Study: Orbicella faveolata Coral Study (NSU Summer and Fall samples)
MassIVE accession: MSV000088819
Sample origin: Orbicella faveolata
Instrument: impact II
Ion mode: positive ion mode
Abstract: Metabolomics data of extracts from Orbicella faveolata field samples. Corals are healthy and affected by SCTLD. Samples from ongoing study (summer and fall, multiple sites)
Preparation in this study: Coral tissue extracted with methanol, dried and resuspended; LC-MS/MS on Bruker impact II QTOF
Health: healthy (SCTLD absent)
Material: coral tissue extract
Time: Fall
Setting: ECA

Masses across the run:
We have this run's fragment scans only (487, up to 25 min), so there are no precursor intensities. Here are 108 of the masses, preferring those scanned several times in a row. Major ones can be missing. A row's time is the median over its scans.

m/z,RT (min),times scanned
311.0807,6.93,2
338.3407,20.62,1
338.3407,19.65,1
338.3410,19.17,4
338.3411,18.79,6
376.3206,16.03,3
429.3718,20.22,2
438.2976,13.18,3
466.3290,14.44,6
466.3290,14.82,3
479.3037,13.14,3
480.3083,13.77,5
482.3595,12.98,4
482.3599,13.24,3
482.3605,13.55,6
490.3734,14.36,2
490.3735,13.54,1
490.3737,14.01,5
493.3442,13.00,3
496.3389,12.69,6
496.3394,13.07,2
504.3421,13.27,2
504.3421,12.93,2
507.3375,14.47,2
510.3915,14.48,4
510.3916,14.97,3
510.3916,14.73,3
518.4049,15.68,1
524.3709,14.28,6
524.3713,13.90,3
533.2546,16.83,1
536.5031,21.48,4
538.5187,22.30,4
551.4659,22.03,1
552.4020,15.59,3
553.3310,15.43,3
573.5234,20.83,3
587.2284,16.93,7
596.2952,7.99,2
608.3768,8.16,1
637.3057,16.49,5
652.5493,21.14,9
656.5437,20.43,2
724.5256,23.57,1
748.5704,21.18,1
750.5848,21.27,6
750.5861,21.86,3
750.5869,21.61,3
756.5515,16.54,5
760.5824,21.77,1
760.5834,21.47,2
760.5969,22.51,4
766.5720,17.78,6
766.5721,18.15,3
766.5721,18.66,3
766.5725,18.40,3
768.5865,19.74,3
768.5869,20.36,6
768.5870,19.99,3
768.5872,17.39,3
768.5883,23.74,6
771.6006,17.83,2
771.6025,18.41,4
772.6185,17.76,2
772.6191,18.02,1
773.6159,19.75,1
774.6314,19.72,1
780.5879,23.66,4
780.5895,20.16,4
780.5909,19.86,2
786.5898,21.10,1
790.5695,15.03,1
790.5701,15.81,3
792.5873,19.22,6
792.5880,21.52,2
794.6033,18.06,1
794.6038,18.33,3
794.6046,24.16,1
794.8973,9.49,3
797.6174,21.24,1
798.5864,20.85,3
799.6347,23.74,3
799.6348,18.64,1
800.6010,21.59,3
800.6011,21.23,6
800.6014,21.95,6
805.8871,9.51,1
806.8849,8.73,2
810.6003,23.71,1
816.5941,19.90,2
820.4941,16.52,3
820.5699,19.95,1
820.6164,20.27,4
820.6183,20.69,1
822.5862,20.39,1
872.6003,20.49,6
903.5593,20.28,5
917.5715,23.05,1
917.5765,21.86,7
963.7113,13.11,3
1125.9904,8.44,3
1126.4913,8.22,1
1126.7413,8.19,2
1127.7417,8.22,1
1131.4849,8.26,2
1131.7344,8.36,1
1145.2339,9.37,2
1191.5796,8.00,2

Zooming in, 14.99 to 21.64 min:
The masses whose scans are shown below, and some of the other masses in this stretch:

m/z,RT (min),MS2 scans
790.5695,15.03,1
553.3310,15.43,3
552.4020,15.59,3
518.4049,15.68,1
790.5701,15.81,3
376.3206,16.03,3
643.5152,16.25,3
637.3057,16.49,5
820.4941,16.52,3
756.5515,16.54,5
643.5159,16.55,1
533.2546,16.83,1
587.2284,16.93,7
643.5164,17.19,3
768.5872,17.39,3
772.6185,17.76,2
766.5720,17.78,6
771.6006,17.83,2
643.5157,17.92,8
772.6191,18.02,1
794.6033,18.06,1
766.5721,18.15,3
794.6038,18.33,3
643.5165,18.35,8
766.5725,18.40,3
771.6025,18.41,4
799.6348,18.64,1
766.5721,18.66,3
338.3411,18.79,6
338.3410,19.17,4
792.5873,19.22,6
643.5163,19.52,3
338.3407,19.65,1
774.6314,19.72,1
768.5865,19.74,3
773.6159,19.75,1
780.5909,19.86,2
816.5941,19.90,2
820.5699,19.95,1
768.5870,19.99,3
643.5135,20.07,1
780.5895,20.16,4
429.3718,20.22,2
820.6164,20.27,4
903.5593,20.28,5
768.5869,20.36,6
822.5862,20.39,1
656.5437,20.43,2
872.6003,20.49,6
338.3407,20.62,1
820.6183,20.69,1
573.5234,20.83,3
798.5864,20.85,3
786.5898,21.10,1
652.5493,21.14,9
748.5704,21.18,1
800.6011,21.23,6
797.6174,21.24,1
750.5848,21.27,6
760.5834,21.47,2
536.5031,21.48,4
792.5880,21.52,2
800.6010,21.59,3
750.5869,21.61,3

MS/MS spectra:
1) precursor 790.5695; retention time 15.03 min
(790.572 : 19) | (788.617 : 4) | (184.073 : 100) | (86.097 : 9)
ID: Ion formula probably C46H81NO7P+.
Fragment ions:
- 86.097 C5H12N+
- 790.572 C46H81NO7P+ (precursor)

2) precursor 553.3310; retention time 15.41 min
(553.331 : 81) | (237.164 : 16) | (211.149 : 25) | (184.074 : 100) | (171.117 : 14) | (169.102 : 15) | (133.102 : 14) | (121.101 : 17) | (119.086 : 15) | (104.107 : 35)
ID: Low-mass fragments fit 171.117 C13H15+, 169.102 C13H13+, 133.102 C10H13+, 121.101 C9H13+, 119.086 C9H11+, 104.107 C5H14NO+. Formula candidates: C25H49N2O11+, score 0.22.

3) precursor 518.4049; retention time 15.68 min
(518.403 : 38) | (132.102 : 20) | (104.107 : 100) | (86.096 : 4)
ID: Tentatively LDGCC 18:0, CCCCCCCCCCCCCCCCCC(=O)OCC(O)COC(OCC[N+](C)(C)C)C(=O)[O-] or a related isomer (C28H55NO7, [M+H]+).
Fragment ions:
- 104.107 C5H14NO+
- 132.102 C6H14NO2+
- 518.403 C28H56NO7+ (precursor)

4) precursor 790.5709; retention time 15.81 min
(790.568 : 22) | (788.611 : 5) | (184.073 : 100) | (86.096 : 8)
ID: Ion formula probably C44H82NNaO7P+.
Fragment ions:
- 86.096 C5H12N+
- 790.568 C44H82NNaO7P+ (precursor)

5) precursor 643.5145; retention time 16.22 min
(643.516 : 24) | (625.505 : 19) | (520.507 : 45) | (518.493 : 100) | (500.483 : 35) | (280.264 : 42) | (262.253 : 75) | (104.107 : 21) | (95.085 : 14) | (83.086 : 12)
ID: Likely formula C36H71N2O5P ([M+H]+, ion C36H72N2O5P+).
Fragment ions:
- 83.086 C6H11+
- 95.085 C7H11+
- 104.107 C5H14NO+
- 262.253 C18H32N+
- 280.264 C18H34NO+
- 500.483 C34H62NO+
- 518.493 C34H64NO2+ loss of C2H8NO3P
- 520.507 C34H66NO2+ loss of C2H6NO3P
- 625.505 C36H70N2O4P+ loss of H2O
- 643.516 C36H72N2O5P+ (precursor)
Structure candidates for C36H71N2O5P [M+H]+, most likely first:
- CCCCCCCCCC=CCCC=CC(O)C(COP(=O)(O)CCN)NC(=O)CCCCCCCCCCCCCCC, p=0.57
- none of these, p=0.43

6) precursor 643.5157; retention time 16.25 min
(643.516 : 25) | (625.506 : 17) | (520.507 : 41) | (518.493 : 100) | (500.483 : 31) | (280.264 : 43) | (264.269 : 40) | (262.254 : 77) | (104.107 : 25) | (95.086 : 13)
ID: Likely formula C36H71N2O5P ([M+H]+, ion C36H72N2O5P+). Likely class: Sphingolipids.
Fragment ions:
- 95.086 C7H11+
- 104.107 C5H14NO+
- 262.254 C18H32N+
- 264.269 C18H34N+
- 280.264 C18H34NO+
- 500.483 C34H62NO+
- 518.493 C34H64NO2+ loss of C2H8NO3P
- 520.507 C34H66NO2+ loss of C2H6NO3P
- 625.506 C36H70N2O4P+ loss of H2O
- 643.516 C36H72N2O5P+ (precursor)

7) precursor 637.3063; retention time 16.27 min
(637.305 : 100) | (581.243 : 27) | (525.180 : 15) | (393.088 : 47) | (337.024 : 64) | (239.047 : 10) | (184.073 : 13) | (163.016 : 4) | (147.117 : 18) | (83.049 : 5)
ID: Tentatively CC(C)(C)c1ccc(OP2(=O)OCC3(CO2)COP(=O)(Oc2ccc(C(C)(C)C)cc2C(C)(C)C)OC3)c(C(C)(C)C)c1 (C33H50O8P2, [M+H]+).
Fragment ions:
- 83.049 C5H7O+
- 147.117 C11H15+
- 163.016 C5H8O4P+
- 239.047 C11H12O4P+
- 393.088 C15H23O8P2+
- 525.180 C25H35O8P2+ loss of C8H16
- 581.243 C29H43O8P2+ loss of C4H8
- 637.305 C33H51O8P2+ (precursor)
Structure candidates for C33H50O8P2 [M+H]+, most likely first:
- CC(C)(C)c1ccc(OP2(=O)OCC3(CO2)COP(=O)(Oc2ccc(C(C)(C)C)cc2C(C)(C)C)OC3)c(C(C)(C)C)c1, p=0.63
- none of these, p=0.37

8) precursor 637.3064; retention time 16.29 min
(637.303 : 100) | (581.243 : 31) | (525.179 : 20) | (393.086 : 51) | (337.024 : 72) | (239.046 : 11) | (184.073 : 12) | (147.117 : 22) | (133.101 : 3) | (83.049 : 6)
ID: Tentatively CC(C)(C)c1ccc(OP2(=O)OCC3(CO2)COP(=O)(Oc2ccc(C(C)(C)C)cc2C(C)(C)C)OC3)c(C(C)(C)C)c1 (C33H50O8P2, [M+H]+).
Fragment ions:
- 83.049 C5H7O+
- 133.101 C10H13+
- 147.117 C11H15+
- 239.046 C11H12O4P+
- 393.086 C15H23O8P2+
- 525.179 C25H35O8P2+ loss of C8H16
- 581.243 C29H43O8P2+ loss of C4H8
- 637.303 C33H51O8P2+ (precursor)
Structure candidates for C33H50O8P2 [M+H]+, most likely first:
- CC(C)(C)c1ccc(OP2(=O)OCC3(CO2)COP(=O)(Oc2ccc(C(C)(C)C)cc2C(C)(C)C)OC3)c(C(C)(C)C)c1, p=0.63
- none of these, p=0.37

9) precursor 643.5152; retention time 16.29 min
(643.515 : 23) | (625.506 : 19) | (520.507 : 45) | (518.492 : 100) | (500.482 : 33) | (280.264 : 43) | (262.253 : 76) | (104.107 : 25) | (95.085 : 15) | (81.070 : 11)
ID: Likely formula C36H71N2O5P ([M+H]+, ion C36H72N2O5P+).
Fragment ions:
- 81.070 C6H9+
- 95.085 C7H11+
- 104.107 C5H14NO+
- 262.253 C18H32N+
- 280.264 C18H34NO+
- 500.482 C34H62NO+
- 518.492 C34H64NO2+ loss of C2H8NO3P
- 520.507 C34H66NO2+ loss of C2H6NO3P
- 625.506 C36H70N2O4P+ loss of H2O
- 643.515 C36H72N2O5P+ (precursor)
Structure candidates for C36H71N2O5P [M+H]+, most likely first:
- CCCCCCCCCC=CCCC=CC(O)C(COP(=O)(O)CCN)NC(=O)CCCCCCCCCCCCCCC, p=0.57
- none of these, p=0.43

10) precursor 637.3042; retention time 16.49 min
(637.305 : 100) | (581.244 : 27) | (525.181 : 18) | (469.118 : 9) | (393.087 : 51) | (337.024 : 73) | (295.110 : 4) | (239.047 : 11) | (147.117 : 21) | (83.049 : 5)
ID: Tentatively CC(C)(C)c1ccc(OP2(=O)OCC3(CO2)COP(=O)(Oc2ccc(C(C)(C)C)cc2C(C)(C)C)OC3)c(C(C)(C)C)c1 (C33H50O8P2, [M+H]+).
Fragment ions:
- 83.049 C5H7O+
- 147.117 C11H15+
- 239.047 C11H12O4P+
- 393.087 C15H23O8P2+
- 469.118 C21H27O8P2+ loss of C12H24
- 525.181 C25H35O8P2+ loss of C8H16
- 581.244 C29H43O8P2+ loss of C4H8
- 637.305 C33H51O8P2+ (precursor)
Structure candidates for C33H50O8P2 [M+H]+, most likely first:
- CC(C)(C)c1ccc(OP2(=O)OCC3(CO2)COP(=O)(Oc2ccc(C(C)(C)C)cc2C(C)(C)C)OC3)c(C(C)(C)C)c1, p=0.64
- none of these, p=0.36

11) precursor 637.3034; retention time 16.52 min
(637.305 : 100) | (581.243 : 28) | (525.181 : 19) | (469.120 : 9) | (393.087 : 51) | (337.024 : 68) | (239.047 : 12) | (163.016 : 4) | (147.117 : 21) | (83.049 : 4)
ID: Tentatively CC(C)(C)c1ccc(OP2(=O)OCC3(CO2)COP(=O)(Oc2ccc(C(C)(C)C)cc2C(C)(C)C)OC3)c(C(C)(C)C)c1 (C33H50O8P2, [M+H]+).
Fragment ions:
- 83.049 C5H7O+
- 147.117 C11H15+
- 163.016 C5H8O4P+
- 239.047 C11H12O4P+
- 393.087 C15H23O8P2+
- 469.120 C21H27O8P2+ loss of C12H24
- 525.181 C25H35O8P2+ loss of C8H16
- 581.243 C29H43O8P2+ loss of C4H8
- 637.305 C33H51O8P2+ (precursor)
Structure candidates for C33H50O8P2 [M+H]+, most likely first:
- CC(C)(C)c1ccc(OP2(=O)OCC3(CO2)COP(=O)(Oc2ccc(C(C)(C)C)cc2C(C)(C)C)OC3)c(C(C)(C)C)c1, p=0.64
- none of these, p=0.36

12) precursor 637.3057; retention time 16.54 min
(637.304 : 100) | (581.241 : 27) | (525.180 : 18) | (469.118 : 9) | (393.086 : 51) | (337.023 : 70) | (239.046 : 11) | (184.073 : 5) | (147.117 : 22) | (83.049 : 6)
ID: Tentatively CC(C)(C)c1ccc(OP2(=O)OCC3(CO2)COP(=O)(Oc2ccc(C(C)(C)C)cc2C(C)(C)C)OC3)c(C(C)(C)C)c1 (C33H50O8P2, [M+H]+).
Fragment ions:
- 83.049 C5H7O+
- 147.117 C11H15+
- 239.046 C11H12O4P+
- 337.023 C11H15O8P2+
- 393.086 C15H23O8P2+
- 469.118 C21H27O8P2+ loss of C12H24
- 525.180 C25H35O8P2+ loss of C8H16
- 581.241 C29H43O8P2+ loss of C4H8
- 637.304 C33H51O8P2+ (precursor)
Structure candidates for C33H50O8P2 [M+H]+, most likely first:
- CC(C)(C)c1ccc(OP2(=O)OCC3(CO2)COP(=O)(Oc2ccc(C(C)(C)C)cc2C(C)(C)C)OC3)c(C(C)(C)C)c1, p=0.64
- none of these, p=0.36

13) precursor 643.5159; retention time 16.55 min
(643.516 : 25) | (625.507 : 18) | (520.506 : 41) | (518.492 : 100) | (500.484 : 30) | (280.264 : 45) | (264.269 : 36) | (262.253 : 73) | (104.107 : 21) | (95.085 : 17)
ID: Likely formula C36H71N2O5P ([M+H]+, ion C36H72N2O5P+).
Fragment ions:
- 95.085 C7H11+
- 104.107 C5H14NO+
- 262.253 C18H32N+
- 264.269 C18H34N+
- 280.264 C18H34NO+
- 500.484 C34H62NO+
- 518.492 C34H64NO2+ loss of C2H8NO3P
- 520.506 C34H66NO2+ loss of C2H6NO3P
- 625.507 C36H70N2O4P+ loss of H2O
- 643.516 C36H72N2O5P+ (precursor)

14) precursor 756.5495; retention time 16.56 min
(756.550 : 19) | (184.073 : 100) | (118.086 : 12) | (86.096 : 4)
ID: Likely formula C42H78NO8P ([M+H]+, ion C42H79NO8P+).
Fragment ions:
- 86.096 C5H12N+
- 118.086 C5H12NO2+
- 756.550 C42H79NO8P+ (precursor)

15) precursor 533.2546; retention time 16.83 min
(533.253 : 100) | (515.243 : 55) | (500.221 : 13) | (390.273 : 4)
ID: Likely formula C33H32N4O3 ([M+H]+, ion C33H33N4O3+). Likely class: Tetrapyrroles and derivatives. This scan alone may not settle the call.
Fragment ions:
- 500.221 C32H28N4O2+•
- 515.243 C33H31N4O2+ loss of H2O
- 533.253 C33H33N4O3+ (precursor)

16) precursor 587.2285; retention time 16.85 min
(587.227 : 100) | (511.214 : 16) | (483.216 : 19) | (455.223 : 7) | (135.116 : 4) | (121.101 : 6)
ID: Ion formula probably C25H40NaO14+. This scan alone may not settle the call.
Fragment ions:
- 121.101 C9H13+
- 135.116 C10H15+
- 455.223 C21H36NaO9+ loss of C4H4O5
- 483.216 C22H36NaO10+ loss of C3H4O4
- 587.227 C25H40NaO14+ (precursor)

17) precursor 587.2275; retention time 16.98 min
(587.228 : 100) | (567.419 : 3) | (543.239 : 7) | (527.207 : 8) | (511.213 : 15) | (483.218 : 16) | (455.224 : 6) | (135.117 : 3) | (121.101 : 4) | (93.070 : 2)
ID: Ion formula probably C35H31N4O5+. This scan alone may not settle the call.
Fragment ions:
- 93.070 C7H9+
- 121.101 C9H13+
- 135.117 C10H15+
- 511.213 C33H27N4O2+ loss of C2H4O3
- 527.207 C33H27N4O3+ loss of C2H4O2
- 543.239 C34H31N4O3+ loss of CO2
- 587.228 C35H31N4O5+ (precursor)
Structure candidates for C35H30N4O5 [M+H]+, most likely first:
- C=CC1=C(C)c2cc3[nH]c(c(C=CC(=O)O)c3C)c3c4nc(cc5[nH]c(cc1n2)c(C)c5C=C)C(C)=C4C(=O)C3C(=O)OC, p=0.23
- none of these, p=0.77

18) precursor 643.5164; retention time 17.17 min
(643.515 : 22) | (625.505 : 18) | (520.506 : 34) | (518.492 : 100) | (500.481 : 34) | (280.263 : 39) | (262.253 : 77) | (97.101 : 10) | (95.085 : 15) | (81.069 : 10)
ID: Likely formula C36H71N2O5P ([M+H]+, ion C36H72N2O5P+).
Fragment ions:
- 81.069 C6H9+
- 95.085 C7H11+
- 97.101 C7H13+
- 262.253 C18H32N+
- 280.263 C18H34NO+
- 500.481 C34H62NO+
- 518.492 C34H64NO2+ loss of C2H8NO3P
- 520.506 C34H66NO2+ loss of C2H6NO3P
- 625.505 C36H70N2O4P+ loss of H2O
- 643.515 C36H72N2O5P+ (precursor)
Structure candidates for C36H71N2O5P [M+H]+, most likely first:
- CCCCCCCCCC=CCCC=CC(O)C(COP(=O)(O)CCN)NC(=O)CCCCCCCCCCCCCCC, p=0.57
- none of these, p=0.43

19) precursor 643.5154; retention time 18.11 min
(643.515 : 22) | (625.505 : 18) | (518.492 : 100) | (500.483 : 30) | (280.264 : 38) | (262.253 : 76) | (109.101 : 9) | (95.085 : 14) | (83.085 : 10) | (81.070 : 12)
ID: Likely formula C36H71N2O5P ([M+H]+, ion C36H72N2O5P+).
Fragment ions:
- 81.070 C6H9+
- 83.085 C6H11+
- 95.085 C7H11+
- 109.101 C8H13+
- 262.253 C18H32N+
- 280.264 C18H34NO+
- 500.483 C34H62NO+
- 518.492 C34H64NO2+ loss of C2H8NO3P
- 625.505 C36H70N2O4P+ loss of H2O
- 643.515 C36H72N2O5P+ (precursor)
Structure candidates for C36H71N2O5P [M+H]+, most likely first:
- CCCCCCCCCC=CCCC=CC(O)C(COP(=O)(O)CCN)NC(=O)CCCCCCCCCCCCCCC, p=0.57
- none of these, p=0.43

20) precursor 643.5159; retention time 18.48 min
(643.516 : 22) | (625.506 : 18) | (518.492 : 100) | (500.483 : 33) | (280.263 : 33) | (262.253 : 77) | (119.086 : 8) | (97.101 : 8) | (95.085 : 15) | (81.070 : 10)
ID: Likely formula C36H71N2O5P ([M+H]+, ion C36H72N2O5P+).
Fragment ions:
- 81.070 C6H9+
- 95.085 C7H11+
- 97.101 C7H13+
- 119.086 C9H11+
- 262.253 C18H32N+
- 280.263 C18H34NO+
- 500.483 C34H62NO+
- 518.492 C34H64NO2+ loss of C2H8NO3P
- 625.506 C36H70N2O4P+ loss of H2O
- 643.516 C36H72N2O5P+ (precursor)
Structure candidates for C36H71N2O5P [M+H]+, most likely first:
- CCCCCCCCCC=CCCC=CC(O)C(COP(=O)(O)CCN)NC(=O)CCCCCCCCCCCCCCC, p=0.57
- none of these, p=0.43

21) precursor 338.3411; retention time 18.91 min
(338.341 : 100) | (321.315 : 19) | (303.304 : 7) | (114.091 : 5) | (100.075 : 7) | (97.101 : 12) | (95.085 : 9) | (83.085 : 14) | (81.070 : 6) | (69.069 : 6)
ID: Likely formula C22H43NO ([M+H]+, ion C22H44NO+). Likely class: Fatty Acyls.
Fragment ions:
- 69.069 C5H9+
- 81.070 C6H9+
- 83.085 C6H11+
- 95.085 C7H11+
- 97.101 C7H13+
- 100.075 C5H10NO+
- 114.091 C6H12NO+
- 303.304 C22H39+ loss of H2O + NH3
- 321.315 C22H41O+ loss of NH3
- 338.341 C22H44NO+ (precursor)

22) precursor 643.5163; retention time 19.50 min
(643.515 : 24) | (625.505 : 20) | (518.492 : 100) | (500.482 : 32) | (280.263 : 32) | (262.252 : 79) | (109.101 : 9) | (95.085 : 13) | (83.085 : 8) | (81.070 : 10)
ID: Likely formula C36H71N2O5P ([M+H]+, ion C36H72N2O5P+).
Fragment ions:
- 81.070 C6H9+
- 83.085 C6H11+
- 95.085 C7H11+
- 109.101 C8H13+
- 262.252 C18H32N+
- 280.263 C18H34NO+
- 500.482 C34H62NO+
- 518.492 C34H64NO2+ loss of C2H8NO3P
- 625.505 C36H70N2O4P+ loss of H2O
- 643.515 C36H72N2O5P+ (precursor)
Structure candidates for C36H71N2O5P [M+H]+, most likely first:
- CCCCCCCCCC=CCCC=CC(O)C(COP(=O)(O)CCN)NC(=O)CCCCCCCCCCCCCCC, p=0.57
- none of these, p=0.43

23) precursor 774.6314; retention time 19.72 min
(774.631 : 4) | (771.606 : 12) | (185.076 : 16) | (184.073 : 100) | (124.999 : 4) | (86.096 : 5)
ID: Likely the lipid PC O-36:2 (C44H86NO7P, [M+H]+). The selected precursor is its M+2 isotope peak.

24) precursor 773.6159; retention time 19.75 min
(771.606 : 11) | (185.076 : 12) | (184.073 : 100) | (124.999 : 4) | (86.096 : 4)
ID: Likely the lipid SM 38:2;O3 (C43H85N2O7P, [M+H]+).
Fragment ions:
- 86.096 C5H12N+

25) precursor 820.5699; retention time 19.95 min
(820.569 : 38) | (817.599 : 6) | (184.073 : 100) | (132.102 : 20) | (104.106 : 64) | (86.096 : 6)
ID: Low-mass fragments fit 104.106 C5H14NO+, 86.096 C5H12N+.

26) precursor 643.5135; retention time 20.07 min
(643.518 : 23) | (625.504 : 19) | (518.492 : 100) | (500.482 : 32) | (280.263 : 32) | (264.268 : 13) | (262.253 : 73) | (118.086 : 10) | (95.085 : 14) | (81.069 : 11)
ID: Likely formula C36H71N2O5P ([M+H]+, ion C36H72N2O5P+).
Fragment ions:
- 81.069 C6H9+
- 95.085 C7H11+
- 118.086 C5H12NO2+
- 262.253 C18H32N+
- 264.268 C18H34N+
- 280.263 C18H34NO+
- 500.482 C34H62NO+
- 518.492 C34H64NO2+ loss of C2H8NO3P
- 625.504 C36H70N2O4P+ loss of H2O
- 643.518 C36H72N2O5P+ (precursor)
Structure candidates for C36H71N2O5P [M+H]+, most likely first:
- CCCCCCCCCC=CCCC=CC(O)C(COP(=O)(O)CCN)NC(=O)CCCCCCCCCCCCCCC, p=0.57
- none of these, p=0.43

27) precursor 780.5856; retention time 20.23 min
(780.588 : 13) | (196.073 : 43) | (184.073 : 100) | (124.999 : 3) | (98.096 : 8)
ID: Ion formula probably C45H83NO7P+.
Fragment ions:
- 98.096 C6H12N+
- 196.073 C6H15NO4P+
- 780.588 C45H83NO7P+ (precursor)

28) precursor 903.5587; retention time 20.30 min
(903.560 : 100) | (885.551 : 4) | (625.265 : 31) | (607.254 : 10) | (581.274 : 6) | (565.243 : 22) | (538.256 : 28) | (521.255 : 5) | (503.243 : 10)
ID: Tentatively C=Cc1c(C)c2cc3nc(c4c5nc(cc6[nH]c(cc1[nH]2)c(C)c6CC)C(C)=C5C(=O)OC4(O)C(=O)OC)C(CCC(=O)OCC=C(C)CCCC(C)CCCC(C)CCCC(C)C)C3C or a related isomer (C55H74N4O7, [M+H]+).
Fragment ions:
- 565.243 C33H33N4O5+
- 581.274 C34H37N4O5+
- 607.254 C35H35N4O6+
- 625.265 C35H37N4O7+
- 885.551 C55H73N4O6+ loss of H2O
- 903.560 C55H75N4O7+ (precursor)

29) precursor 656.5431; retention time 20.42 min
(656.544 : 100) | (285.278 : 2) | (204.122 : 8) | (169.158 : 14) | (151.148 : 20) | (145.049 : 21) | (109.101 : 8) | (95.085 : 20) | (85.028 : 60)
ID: Low-mass fragments fit 151.148 C11H19+, 109.101 C8H13+, 95.085 C7H11+, 85.028 C4H5O2+.

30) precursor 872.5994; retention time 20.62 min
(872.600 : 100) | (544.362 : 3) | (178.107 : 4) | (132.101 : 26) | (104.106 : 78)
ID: Ion formula probably C54H82NO8+.
Fragment ions:
- 104.106 C5H14NO+
- 132.101 C6H14NO2+
- 178.107 C7H16NO4+
- 872.600 C54H82NO8+ (precursor)

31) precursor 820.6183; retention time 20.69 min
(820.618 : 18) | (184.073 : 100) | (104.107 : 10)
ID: Likely formula C48H86NO7P ([M+H]+, ion C48H87NO7P+). Likely class: Glycerophospholipids.
Fragment ions:
- 104.107 C5H14NO+
- 820.618 C48H87NO7P+ (precursor)

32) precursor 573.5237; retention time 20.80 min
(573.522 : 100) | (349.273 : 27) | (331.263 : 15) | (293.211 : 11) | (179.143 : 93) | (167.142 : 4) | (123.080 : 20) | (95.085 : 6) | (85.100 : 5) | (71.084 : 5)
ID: Formula candidates: C38H69O3+, score 0.89. If right, neutral C38H68O3, [M+H]+. Under C38H69O3+: assigned product ions: 349.273 C22H37O3+, 331.263 C22H35O2+, 293.211 C18H29O3+, 179.143 C12H19O+, 167.142 C11H19O+, 123.080 C8H11O+, 95.085 C7H11+, 85.100 C6H13+, 71.084 C5H11+.

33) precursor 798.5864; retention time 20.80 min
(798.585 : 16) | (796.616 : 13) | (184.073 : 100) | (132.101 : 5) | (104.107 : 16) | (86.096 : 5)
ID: Low-mass fragments fit 104.107 C5H14NO+, 86.096 C5H12N+.

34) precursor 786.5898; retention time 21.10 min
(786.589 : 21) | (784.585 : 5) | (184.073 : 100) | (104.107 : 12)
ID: A weak lead: PC 36:3, C44H82NO8P, [M+H]+. The selected precursor is its M+2 isotope peak.

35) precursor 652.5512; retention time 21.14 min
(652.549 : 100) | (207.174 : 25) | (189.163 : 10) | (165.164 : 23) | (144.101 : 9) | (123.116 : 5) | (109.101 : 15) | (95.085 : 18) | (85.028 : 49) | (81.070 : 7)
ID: Likely formula C39H74NO6 ([M]+, ion C39H74NO6+). This scan alone may not settle the call.
Fragment ions:
- 81.070 C6H9+
- 85.028 C4H5O2+
- 95.085 C7H11+
- 109.101 C8H13+
- 123.116 C9H15+
- 144.101 C7H14NO2+
- 165.164 C12H21+
- 189.163 C14H21+
- 207.174 C14H23O+
- 652.549 C39H74NO6+ (precursor)

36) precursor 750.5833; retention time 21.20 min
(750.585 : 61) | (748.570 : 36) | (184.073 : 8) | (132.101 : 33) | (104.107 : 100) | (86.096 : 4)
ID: Likely formula C44H79NO8 ([M+H]+, ion C44H80NO8+). Likely class: Glycerolipids.
Fragment ions:
- 104.107 C5H14NO+
- 132.101 C6H14NO2+
- 750.585 C44H80NO8+ (precursor)

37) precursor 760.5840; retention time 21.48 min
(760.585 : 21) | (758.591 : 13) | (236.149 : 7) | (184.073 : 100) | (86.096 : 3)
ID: Likely formula C42H82NO8P ([M+H]+, ion C42H83NO8P+). Likely class: Glycerophospholipids.
Fragment ions:
- 236.149 C10H22NO5+
- 760.585 C42H83NO8P+ (precursor)

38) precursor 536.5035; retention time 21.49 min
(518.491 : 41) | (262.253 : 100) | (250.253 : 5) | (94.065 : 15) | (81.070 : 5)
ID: Likely formula C34H65NO3 ([M+H]+, ion C34H66NO3+).
Fragment ions:
- 81.070 C6H9+
- 94.065 C6H8N+
- 250.253 C17H32N+
- 262.253 C18H32N+
- 518.491 C34H64NO2+ loss of H2O

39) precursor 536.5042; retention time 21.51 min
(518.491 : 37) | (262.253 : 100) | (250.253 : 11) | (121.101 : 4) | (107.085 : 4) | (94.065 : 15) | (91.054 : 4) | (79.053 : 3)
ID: Likely formula C34H65NO3 ([M+H]+, ion C34H66NO3+).
Fragment ions:
- 91.054 C7H7+
- 94.065 C6H8N+
- 250.253 C17H32N+
- 262.253 C18H32N+
- 518.491 C34H64NO2+ loss of H2O

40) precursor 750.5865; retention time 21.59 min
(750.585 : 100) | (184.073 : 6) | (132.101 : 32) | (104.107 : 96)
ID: The ion is C44H80NO8+.
Fragment ions:
- 104.107 C5H14NO+
- 132.101 C6H14NO2+
- 750.585 C44H80NO8+ (precursor)

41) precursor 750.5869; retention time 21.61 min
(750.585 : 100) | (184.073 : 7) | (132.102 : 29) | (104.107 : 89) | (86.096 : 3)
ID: The ion is C44H80NO8+.
Fragment ions:
- 104.107 C5H14NO+
- 132.102 C6H14NO2+
- 750.585 C44H80NO8+ (precursor)

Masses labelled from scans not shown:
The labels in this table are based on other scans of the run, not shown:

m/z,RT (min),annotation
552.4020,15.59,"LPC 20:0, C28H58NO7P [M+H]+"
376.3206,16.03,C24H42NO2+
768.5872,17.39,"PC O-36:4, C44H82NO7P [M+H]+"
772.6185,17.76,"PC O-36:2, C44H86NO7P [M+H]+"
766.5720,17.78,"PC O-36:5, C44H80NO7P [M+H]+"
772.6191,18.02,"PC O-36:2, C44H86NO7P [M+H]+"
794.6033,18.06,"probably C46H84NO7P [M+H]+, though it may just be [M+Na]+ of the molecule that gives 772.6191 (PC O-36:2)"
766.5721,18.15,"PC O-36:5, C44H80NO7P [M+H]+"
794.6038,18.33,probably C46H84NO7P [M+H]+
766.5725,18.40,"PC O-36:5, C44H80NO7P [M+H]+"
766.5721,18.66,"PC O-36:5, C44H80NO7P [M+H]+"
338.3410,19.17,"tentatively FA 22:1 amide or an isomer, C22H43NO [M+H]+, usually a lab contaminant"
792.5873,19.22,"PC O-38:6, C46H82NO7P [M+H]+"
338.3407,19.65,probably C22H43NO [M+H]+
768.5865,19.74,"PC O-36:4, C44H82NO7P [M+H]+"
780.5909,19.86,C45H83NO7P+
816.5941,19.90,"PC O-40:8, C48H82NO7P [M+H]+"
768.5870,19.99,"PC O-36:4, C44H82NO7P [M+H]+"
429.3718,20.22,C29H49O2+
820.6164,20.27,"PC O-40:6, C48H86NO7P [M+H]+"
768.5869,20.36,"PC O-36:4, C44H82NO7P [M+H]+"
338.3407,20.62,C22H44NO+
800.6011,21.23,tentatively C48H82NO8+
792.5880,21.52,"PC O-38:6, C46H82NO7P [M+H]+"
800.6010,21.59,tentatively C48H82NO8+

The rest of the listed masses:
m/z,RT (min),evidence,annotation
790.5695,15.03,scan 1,tentatively C46H81NO7P+
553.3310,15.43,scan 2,not assigned
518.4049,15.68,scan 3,"tentatively LDGCC 18:0 or an isomer, C28H55NO7 [M+H]+"
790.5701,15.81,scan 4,tentatively C44H82NNaO7P+
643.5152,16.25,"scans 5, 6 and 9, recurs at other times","probably C36H71N2O5P [M+H]+ (perhaps background, or a peak's tail)"
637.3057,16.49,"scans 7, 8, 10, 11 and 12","tentatively CC(C)(C)c1ccc(OP2(=O)OCC3(CO2)COP(=O)(Oc2ccc(C(C)(C)C)cc2C(C)(C)C)OC3)c(C(C)(C)C)c1, C33H50O8P2 [M+H]+, usually a lab contaminant"
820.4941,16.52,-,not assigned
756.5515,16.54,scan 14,probably C42H78NO8P [M+H]+
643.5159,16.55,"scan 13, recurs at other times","probably C36H71N2O5P [M+H]+ (perhaps background, or a peak's tail)"
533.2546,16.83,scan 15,probably C33H32N4O3 [M+H]+
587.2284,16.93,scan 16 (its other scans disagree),tentatively C25H40NaO14+
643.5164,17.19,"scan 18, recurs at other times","probably C36H71N2O5P [M+H]+ (perhaps background, or a peak's tail)"
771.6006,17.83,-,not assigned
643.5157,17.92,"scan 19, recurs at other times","probably C36H71N2O5P [M+H]+ (perhaps background, or a peak's tail)"
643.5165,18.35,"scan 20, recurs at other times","probably C36H71N2O5P [M+H]+ (perhaps background, or a peak's tail)"
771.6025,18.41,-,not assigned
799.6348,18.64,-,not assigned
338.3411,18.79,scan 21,probably C22H43NO [M+H]+
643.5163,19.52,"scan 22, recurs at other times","probably C36H71N2O5P [M+H]+ (perhaps background, or a peak's tail)"
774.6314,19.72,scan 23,perhaps an isotope peak of C44H87NO7P+
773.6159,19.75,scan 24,"likely SM 38:2;O3, C43H85N2O7P [M+H]+"
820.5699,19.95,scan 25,not assigned
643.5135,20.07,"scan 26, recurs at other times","probably C36H71N2O5P [M+H]+ (perhaps background, or a peak's tail)"
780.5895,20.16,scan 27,tentatively C45H83NO7P+
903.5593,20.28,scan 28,"tentatively C=Cc1c(C)c2cc3nc(c4c5nc(cc6[nH]c(cc1[nH]2)c(C)c6CC)C(C)=C5C(=O)OC4(O)C(=O)OC)C(CCC(=O)OCC=C(C)CCCC(C)CCCC(C)CCCC(C)C)C3C or an isomer, C55H74N4O7 [M+H]+"
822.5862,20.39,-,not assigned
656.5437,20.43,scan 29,not assigned
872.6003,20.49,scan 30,tentatively C54H82NO8+
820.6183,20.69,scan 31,probably C48H86NO7P [M+H]+
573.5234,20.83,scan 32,not assigned
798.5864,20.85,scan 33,not assigned
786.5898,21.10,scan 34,perhaps an isotope peak of C44H83NO8P+
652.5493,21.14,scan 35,probably C39H74NO6 [M]+
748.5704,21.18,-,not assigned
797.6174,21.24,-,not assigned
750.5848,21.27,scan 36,probably C44H79NO8 [M+H]+
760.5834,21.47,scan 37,probably C42H82NO8P [M+H]+
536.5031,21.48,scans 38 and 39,probably C34H65NO3 [M+H]+
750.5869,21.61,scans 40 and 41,C44H80NO8+